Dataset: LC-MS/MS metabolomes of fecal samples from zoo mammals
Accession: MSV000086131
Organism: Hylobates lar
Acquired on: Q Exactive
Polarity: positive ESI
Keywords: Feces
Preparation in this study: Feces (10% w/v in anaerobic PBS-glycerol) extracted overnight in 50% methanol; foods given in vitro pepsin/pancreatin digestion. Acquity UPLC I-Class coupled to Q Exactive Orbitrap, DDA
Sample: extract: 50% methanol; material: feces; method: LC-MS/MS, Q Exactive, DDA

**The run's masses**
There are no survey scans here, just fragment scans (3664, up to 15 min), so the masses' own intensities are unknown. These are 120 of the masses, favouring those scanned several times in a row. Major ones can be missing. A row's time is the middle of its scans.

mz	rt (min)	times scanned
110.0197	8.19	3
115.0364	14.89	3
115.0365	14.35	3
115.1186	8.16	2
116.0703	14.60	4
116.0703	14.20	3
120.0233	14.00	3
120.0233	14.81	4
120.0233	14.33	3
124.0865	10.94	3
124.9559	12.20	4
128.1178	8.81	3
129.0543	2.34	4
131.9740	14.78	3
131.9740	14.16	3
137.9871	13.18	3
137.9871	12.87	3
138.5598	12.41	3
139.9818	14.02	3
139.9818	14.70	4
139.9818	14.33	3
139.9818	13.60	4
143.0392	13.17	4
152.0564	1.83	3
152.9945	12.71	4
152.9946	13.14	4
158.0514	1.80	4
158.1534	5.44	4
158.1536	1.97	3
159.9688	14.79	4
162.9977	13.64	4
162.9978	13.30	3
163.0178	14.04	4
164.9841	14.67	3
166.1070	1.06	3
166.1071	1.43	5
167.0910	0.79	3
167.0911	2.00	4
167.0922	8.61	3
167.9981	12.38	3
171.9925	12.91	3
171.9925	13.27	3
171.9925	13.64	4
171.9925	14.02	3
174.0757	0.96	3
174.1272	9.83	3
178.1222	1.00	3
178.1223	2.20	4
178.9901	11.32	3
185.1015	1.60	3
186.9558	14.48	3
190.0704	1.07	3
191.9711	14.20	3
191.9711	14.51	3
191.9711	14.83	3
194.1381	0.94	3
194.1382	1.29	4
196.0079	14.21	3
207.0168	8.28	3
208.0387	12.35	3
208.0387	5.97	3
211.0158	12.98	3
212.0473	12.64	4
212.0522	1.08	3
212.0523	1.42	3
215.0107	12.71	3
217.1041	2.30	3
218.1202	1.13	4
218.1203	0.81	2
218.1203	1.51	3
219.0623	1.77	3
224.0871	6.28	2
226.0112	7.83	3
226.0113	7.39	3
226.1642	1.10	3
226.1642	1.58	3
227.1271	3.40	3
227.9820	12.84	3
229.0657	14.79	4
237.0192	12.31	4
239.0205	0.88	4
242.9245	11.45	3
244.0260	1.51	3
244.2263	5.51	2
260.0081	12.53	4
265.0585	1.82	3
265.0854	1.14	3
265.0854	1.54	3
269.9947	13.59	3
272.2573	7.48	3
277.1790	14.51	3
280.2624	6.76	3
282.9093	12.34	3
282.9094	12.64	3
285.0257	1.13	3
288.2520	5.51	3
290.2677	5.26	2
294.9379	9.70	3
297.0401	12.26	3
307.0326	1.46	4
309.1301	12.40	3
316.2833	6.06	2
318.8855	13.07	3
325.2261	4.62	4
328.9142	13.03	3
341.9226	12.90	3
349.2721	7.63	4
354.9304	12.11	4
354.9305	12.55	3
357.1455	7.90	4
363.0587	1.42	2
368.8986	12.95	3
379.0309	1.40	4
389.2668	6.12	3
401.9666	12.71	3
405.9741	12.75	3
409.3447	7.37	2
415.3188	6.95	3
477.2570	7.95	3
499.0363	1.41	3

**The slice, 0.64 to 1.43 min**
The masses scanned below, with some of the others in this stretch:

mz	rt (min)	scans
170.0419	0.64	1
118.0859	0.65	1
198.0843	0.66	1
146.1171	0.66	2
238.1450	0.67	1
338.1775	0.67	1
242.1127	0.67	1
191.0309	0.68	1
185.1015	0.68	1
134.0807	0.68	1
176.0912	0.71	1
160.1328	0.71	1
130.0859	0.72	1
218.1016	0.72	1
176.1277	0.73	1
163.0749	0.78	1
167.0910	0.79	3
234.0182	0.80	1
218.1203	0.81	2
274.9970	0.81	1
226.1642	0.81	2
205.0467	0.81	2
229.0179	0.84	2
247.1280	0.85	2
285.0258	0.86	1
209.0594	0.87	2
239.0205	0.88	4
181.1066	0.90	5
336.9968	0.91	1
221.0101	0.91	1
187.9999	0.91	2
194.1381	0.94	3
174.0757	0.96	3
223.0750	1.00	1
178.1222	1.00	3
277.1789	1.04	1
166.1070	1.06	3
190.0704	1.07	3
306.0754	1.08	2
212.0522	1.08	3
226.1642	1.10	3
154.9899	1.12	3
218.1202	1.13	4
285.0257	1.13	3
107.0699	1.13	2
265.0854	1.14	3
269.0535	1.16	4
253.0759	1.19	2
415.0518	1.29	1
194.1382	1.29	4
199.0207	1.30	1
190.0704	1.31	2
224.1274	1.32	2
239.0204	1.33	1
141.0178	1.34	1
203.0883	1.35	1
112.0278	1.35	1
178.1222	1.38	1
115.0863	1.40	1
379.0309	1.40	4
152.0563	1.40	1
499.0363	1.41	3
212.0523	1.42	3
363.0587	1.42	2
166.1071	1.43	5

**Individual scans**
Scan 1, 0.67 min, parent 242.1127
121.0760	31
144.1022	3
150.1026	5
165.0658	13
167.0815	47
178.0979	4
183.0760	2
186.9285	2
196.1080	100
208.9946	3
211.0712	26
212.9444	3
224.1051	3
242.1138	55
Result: Ion C10H16N3O4+, likely [M+H]+ of C10H15N3O4; structure open. Class: Carboxylic acids and derivatives.
Peak formulas, by exact mass: 121.0760 C7H9N2+ loss of C3H7NO4 | 150.1026 C8H12N3+ loss of C2H4O4 | 165.0658 C8H9N2O2+ loss of C2H7NO2 | 167.0815 C8H11N2O2+ loss of C2H5NO2 | 196.1080 C9H14N3O2+ loss of CH2O2 | 211.0712 C9H11N2O4+ loss of CH5N | 242.1138 C10H16N3O4+ (precursor)

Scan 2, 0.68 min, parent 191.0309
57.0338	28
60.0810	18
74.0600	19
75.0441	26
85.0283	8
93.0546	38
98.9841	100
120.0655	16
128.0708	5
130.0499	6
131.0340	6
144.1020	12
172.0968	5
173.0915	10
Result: The ion is C3H12O7P+. This ion alone may not settle the call.
Peak formulas, by exact mass: 57.0338 C3H5O+ | 75.0441 C3H7O2+ | 93.0546 C3H9O3+ loss of H3PO4 | 98.9841 H4O4P+ loss of C3H8O3

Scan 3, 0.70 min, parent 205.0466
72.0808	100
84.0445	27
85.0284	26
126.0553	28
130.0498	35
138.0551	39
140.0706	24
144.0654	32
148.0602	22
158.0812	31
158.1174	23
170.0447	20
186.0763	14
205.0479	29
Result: The ion is C6H14KO5+. This ion alone may not settle the call. Some main peaks are unassigned, so the spectrum may be mixed.

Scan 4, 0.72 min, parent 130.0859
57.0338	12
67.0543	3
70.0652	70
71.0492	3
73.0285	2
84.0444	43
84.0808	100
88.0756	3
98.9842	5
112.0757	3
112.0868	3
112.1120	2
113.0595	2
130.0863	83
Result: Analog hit: 5-propyloxolan-2-one | CCCC1CCC(=O)O1 | [M+H]+ | delta +0.9952 | +N -CH. Likely C6H11NO2, observed as [M+H]+. The formula is firmer than the structure.
Peak formulas, by exact mass: 70.0652 C4H8N+ loss of C2H4O2 | 71.0492 C4H7O+ loss of C2H5NO | 84.0444 C4H6NO+ loss of C2H6O | 84.0808 C5H10N+ loss of CH2O2 | 88.0756 C4H10NO+ loss of C2H2O | 112.0757 C6H10NO+ loss of H2O | 130.0863 C6H12NO2+ (precursor)

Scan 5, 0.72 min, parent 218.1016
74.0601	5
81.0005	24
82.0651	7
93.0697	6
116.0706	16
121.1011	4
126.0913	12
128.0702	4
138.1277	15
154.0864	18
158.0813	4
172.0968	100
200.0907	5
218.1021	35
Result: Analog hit: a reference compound | CCC(NC(C(=O)O)C(C)O)C(=O)O | [M+H]+ | delta +12.0000 | +C. So [M+H]+ of C9H15NO5. Treat the relationship as a lead only.
Peak formulas, by exact mass: 74.0601 C3H8NO+ loss of C6H8O4 | 116.0706 C5H10NO2+ loss of C4H6O3 | 126.0913 C7H12NO+ loss of C2H4O4 | 128.0702 C6H10NO2+ loss of C3H6O3 | 154.0864 C8H12NO2+ loss of CH2O2 + H2O | 172.0968 C8H14NO3+ loss of CH2O2 | 200.0907 C9H14NO4+ loss of H2O | 218.1021 C9H16NO5+ (precursor)

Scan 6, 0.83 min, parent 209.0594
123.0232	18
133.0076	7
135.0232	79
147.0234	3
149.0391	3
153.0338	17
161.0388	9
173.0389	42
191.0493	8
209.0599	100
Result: Reads as calcium adduct ion (CaC8H13N2O2+). A better scan would help confirm this.

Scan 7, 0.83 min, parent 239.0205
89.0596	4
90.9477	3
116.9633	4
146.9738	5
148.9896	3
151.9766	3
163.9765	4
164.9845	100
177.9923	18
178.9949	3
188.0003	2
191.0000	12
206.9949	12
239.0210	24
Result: Reads as iron adduct ion (FeC6H15O6+).

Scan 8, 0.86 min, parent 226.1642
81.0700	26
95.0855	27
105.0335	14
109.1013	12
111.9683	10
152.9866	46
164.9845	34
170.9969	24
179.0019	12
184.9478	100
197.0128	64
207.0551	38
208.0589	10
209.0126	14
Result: By mass alone: 109.1013 C8H13+, 95.0855 C7H11+, 81.0700 C6H9+. No confident formula. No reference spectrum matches.

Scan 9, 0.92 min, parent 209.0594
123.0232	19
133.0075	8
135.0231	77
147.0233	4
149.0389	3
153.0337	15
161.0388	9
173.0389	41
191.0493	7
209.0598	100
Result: Reads as calcium adduct ion (CaC8H13N2O2+). A better scan would help confirm this.

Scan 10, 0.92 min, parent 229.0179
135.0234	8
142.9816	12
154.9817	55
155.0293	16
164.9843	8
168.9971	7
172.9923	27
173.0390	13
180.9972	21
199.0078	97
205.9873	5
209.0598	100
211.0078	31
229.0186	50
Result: Precursor loses H2O to 211.0078, CH2O to 199.0078. No confident formula. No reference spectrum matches.

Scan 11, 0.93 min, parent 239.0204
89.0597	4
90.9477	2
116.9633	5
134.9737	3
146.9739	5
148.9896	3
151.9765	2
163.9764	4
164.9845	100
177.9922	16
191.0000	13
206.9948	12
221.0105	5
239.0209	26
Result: Reads as iron adduct ion (FeC6H15O6+).

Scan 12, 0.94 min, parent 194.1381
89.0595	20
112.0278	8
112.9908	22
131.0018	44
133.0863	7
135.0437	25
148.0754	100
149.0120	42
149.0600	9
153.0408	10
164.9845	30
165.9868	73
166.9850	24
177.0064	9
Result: Best ion formula, uncertain: C8H20NO4+. A better scan would help confirm this. Some main peaks are unassigned, so the spectrum may be mixed.

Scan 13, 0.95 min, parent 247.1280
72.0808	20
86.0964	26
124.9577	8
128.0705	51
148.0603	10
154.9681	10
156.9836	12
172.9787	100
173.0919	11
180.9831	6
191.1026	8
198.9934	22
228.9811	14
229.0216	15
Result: The ion is C10H19N2O5+. A better scan would help confirm this. Some main peaks are unassigned, so the spectrum may be mixed.

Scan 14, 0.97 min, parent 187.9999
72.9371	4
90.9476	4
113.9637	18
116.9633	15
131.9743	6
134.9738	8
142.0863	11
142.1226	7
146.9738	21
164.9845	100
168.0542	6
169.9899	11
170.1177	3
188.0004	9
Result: Likely inorganic or metal-containing ion.

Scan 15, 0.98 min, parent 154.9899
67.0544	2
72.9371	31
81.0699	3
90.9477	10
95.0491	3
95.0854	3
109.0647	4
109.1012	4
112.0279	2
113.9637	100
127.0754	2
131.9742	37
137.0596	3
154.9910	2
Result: Likely inorganic or metal-containing ion.

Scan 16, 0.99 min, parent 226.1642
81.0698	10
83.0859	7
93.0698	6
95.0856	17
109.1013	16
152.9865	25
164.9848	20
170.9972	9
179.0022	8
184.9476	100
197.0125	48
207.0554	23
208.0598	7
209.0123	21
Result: By mass alone: 109.1013 C8H13+, 95.0856 C7H11+, 93.0698 C7H9+, 83.0859 C6H11+, 81.0698 C6H9+. No confident formula. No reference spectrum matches.

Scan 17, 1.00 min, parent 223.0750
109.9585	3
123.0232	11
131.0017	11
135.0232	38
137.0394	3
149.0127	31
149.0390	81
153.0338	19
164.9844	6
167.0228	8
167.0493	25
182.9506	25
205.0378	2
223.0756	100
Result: The ion is C10H16NaO2S+. This ion alone may not settle the call.
Peak formulas, by exact mass: 123.0232 C5H8NaS+ loss of C5H8O2 | 135.0232 C6H8NaS+ loss of C4H8O2 | 149.0390 C7H10NaS+ loss of C3H6O2 | 153.0338 C6H10NaOS+ loss of C4H6O | 167.0493 C7H12NaOS+ loss of C3H4O | 223.0756 C10H16NaO2S+ (precursor)

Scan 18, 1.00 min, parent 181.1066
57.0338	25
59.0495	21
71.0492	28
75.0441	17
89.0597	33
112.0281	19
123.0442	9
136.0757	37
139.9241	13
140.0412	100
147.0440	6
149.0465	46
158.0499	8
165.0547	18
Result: Best ion formula, uncertain: C7H17O5+. A better scan would help confirm this. Some main peaks are unassigned, so the spectrum may be mixed.

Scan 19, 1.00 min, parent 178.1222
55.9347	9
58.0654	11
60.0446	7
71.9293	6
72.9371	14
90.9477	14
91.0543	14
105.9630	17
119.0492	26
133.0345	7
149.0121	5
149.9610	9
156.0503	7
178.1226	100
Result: Best ion formula, uncertain: C11H16NO+.

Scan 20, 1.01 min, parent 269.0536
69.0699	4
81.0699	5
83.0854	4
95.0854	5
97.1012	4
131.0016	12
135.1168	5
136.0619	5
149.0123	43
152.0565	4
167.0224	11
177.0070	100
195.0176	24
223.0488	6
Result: Likely metal adduct ion.

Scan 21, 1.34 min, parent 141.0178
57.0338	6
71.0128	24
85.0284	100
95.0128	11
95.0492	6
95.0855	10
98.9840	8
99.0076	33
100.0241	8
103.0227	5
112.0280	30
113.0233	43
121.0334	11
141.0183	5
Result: The ion is C6H5O4+.
Peak formulas, by exact mass: 57.0338 C3H5O+ loss of C3O3 | 71.0128 C3H3O2+ loss of C3H2O2 | 85.0284 C4H5O2+ loss of C2O2 | 95.0128 C5H3O2+ loss of CH2O2 | 99.0076 C4H3O3+ loss of C2H2O | 113.0233 C5H5O3+ loss of CO | 141.0183 C6H5O4+ (precursor)

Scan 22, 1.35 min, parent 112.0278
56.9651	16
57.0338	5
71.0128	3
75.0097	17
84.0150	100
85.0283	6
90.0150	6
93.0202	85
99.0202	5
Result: No confident formula. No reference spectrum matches.

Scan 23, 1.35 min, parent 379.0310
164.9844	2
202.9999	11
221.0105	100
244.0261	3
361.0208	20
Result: Precursor loses H2O to 361.0208, C6H8O6 to 202.9999. Candidate ion formulas, none certain: C16H12ClN2O7+ 0.62. If right, neutral C16H11ClN2O7, [M+H]+. Under C16H12ClN2O7+: fragment formulas: 361.0208 C16H10ClN2O6+, 221.0105 C10H6ClN2O2+. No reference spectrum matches.

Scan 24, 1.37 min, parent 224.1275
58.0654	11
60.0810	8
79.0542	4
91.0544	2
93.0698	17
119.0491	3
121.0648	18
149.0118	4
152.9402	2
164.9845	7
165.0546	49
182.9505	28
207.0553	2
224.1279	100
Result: The ion is C12H18NO3+. A better scan would help confirm this.
Peak formulas, by exact mass: 58.0654 C3H8N+ loss of C9H10O3 | 60.0810 C3H10N+ loss of C9H8O3 | 79.0542 C6H7+ loss of C6H11NO3 | 93.0698 C7H9+ loss of C5H9NO3 | 119.0491 C8H7O+ loss of C4H11NO2 | 121.0648 C8H9O+ loss of C4H9NO2 | 165.0546 C9H9O3+ loss of C3H9N | 224.1279 C12H18NO3+ (precursor)
Ranked candidates for C12H18NO3 [M]+: tyrosine betaine, C[N+](C)(C)C(Cc1ccc(O)cc1)C(=O)O: 0.09 | C[N+](C)(C)CC(OC(=O)O)c1ccccc1 (in silico): 0.04 | something else: 0.87

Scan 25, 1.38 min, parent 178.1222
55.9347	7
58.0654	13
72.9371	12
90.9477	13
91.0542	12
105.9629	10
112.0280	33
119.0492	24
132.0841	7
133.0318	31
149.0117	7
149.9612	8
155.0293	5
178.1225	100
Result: Best ion formula, uncertain: C11H16NO+.

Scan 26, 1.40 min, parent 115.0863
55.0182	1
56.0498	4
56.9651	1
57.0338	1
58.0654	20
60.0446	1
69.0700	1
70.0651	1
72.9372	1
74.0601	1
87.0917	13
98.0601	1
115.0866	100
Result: [M+H]+ of C5H10N2O; best candidate, uncertain: 1,3-Dimethyl-2-imidazolidinone, CN1CCN(C)C1=O.
Peak formulas, by exact mass: 56.0498 C3H6N+ loss of C2H5NO | 57.0338 C3H5O+ loss of C2H6N2 | 58.0654 C3H8N+ loss of C2H3NO | 60.0446 C2H6NO+ loss of C3H5N | 70.0651 C4H8N+ loss of CH3NO | 74.0601 C3H8NO+ loss of C2H3N | 87.0917 C4H11N2+ loss of CO | 98.0601 C5H8NO+ loss of NH3 | 115.0866 C5H11N2O+ (precursor)
Ranked candidates for C5H10N2O [M+H]+: 1,3-Dimethyl-2-imidazolidinone, CN1CCN(C)C1=O: 0.67 | 1-methylpiperazin-2-one, CN1CCNCC1=O: 0.07 | something else: 0.26

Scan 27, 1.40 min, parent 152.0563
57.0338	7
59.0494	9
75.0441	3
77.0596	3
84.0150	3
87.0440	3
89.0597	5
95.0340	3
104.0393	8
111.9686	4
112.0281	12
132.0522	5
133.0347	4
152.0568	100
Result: Best ion formula, uncertain: C5H6N5O+. This spectrum alone may not be enough to confirm it.

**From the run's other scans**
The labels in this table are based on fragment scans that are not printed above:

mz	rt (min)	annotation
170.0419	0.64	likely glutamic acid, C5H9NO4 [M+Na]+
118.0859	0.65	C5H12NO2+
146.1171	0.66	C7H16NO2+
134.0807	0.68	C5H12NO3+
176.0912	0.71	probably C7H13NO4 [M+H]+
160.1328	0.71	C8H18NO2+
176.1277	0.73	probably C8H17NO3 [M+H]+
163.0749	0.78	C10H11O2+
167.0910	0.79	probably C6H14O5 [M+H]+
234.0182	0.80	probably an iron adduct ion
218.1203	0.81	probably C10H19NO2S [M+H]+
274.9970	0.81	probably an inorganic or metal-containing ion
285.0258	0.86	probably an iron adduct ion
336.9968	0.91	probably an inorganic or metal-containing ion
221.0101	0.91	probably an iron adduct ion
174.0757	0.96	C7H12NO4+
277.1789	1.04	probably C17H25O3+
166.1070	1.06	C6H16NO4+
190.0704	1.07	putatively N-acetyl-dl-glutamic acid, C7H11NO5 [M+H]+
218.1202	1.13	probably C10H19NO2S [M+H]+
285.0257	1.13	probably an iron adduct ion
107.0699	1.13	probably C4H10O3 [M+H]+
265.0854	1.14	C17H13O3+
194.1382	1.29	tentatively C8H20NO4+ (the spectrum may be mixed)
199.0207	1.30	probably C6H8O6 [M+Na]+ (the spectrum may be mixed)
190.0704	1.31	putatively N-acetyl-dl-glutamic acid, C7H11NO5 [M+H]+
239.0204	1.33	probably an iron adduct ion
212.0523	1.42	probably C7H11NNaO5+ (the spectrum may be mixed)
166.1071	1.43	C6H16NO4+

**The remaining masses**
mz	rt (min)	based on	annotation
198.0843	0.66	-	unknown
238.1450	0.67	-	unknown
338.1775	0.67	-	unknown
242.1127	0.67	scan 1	probably C10H15N3O4 [M+H]+
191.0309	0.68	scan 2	probably C3H12O7P+
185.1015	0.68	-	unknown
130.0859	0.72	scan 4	probably C6H11NO2 [M+H]+
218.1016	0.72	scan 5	probably C9H15NO5 [M+H]+
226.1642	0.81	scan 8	unknown
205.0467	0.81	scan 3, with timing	probably [M+K]+ of the molecule that gives 167.0910 (C6H14O5)
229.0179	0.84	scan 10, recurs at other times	unknown (perhaps background, or a peak's tail)
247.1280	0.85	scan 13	probably C10H19N2O5+ (the spectrum may be mixed)
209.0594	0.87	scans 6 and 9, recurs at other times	probably a calcium adduct ion (perhaps background, or a peak's tail)
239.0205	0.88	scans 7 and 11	probably an iron adduct ion
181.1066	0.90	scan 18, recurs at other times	tentatively C7H17O5+ (the spectrum may be mixed) (perhaps background, or a peak's tail)
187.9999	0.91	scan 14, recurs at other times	probably an inorganic or metal-containing ion (perhaps background, or a peak's tail)
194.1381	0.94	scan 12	tentatively C8H20NO4+ (the spectrum may be mixed)
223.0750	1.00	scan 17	probably C10H16NaO2S+
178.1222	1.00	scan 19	tentatively C11H16NO+
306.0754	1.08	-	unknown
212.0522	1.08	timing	probably [M+Na]+ of the molecule that gives 190.0704 (putatively N-acetyl-dl-glutamic acid)
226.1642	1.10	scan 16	unknown
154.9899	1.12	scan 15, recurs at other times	probably an inorganic or metal-containing ion (perhaps background, or a peak's tail)
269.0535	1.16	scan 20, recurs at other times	probably a metal adduct ion (perhaps background, or a peak's tail)
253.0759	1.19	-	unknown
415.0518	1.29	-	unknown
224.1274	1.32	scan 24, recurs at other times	probably C12H18NO3+ (perhaps background, or a peak's tail)
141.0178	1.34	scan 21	C6H5O4+
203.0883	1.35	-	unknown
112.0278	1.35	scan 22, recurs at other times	unknown (perhaps background, or a peak's tail)
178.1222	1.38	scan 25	tentatively C11H16NO+
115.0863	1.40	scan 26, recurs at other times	tentatively 1,3-Dimethyl-2-imidazolidinone, C5H10N2O [M+H]+ (perhaps background, or a peak's tail)
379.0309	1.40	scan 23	unknown
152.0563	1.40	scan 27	tentatively C5H6N5O+
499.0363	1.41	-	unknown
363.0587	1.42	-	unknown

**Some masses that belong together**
- At 0.79 min, 2 masses probably come from one molecule, C6H14O5: 167.0910 [M+H]+ and 205.0467 [M+K]+.
- At 1.07 min, 2 masses probably come from one molecule, putatively N-acetyl-dl-glutamic acid (C7H11NO5): 190.0704 [M+H]+ and 212.0522 [M+Na]+.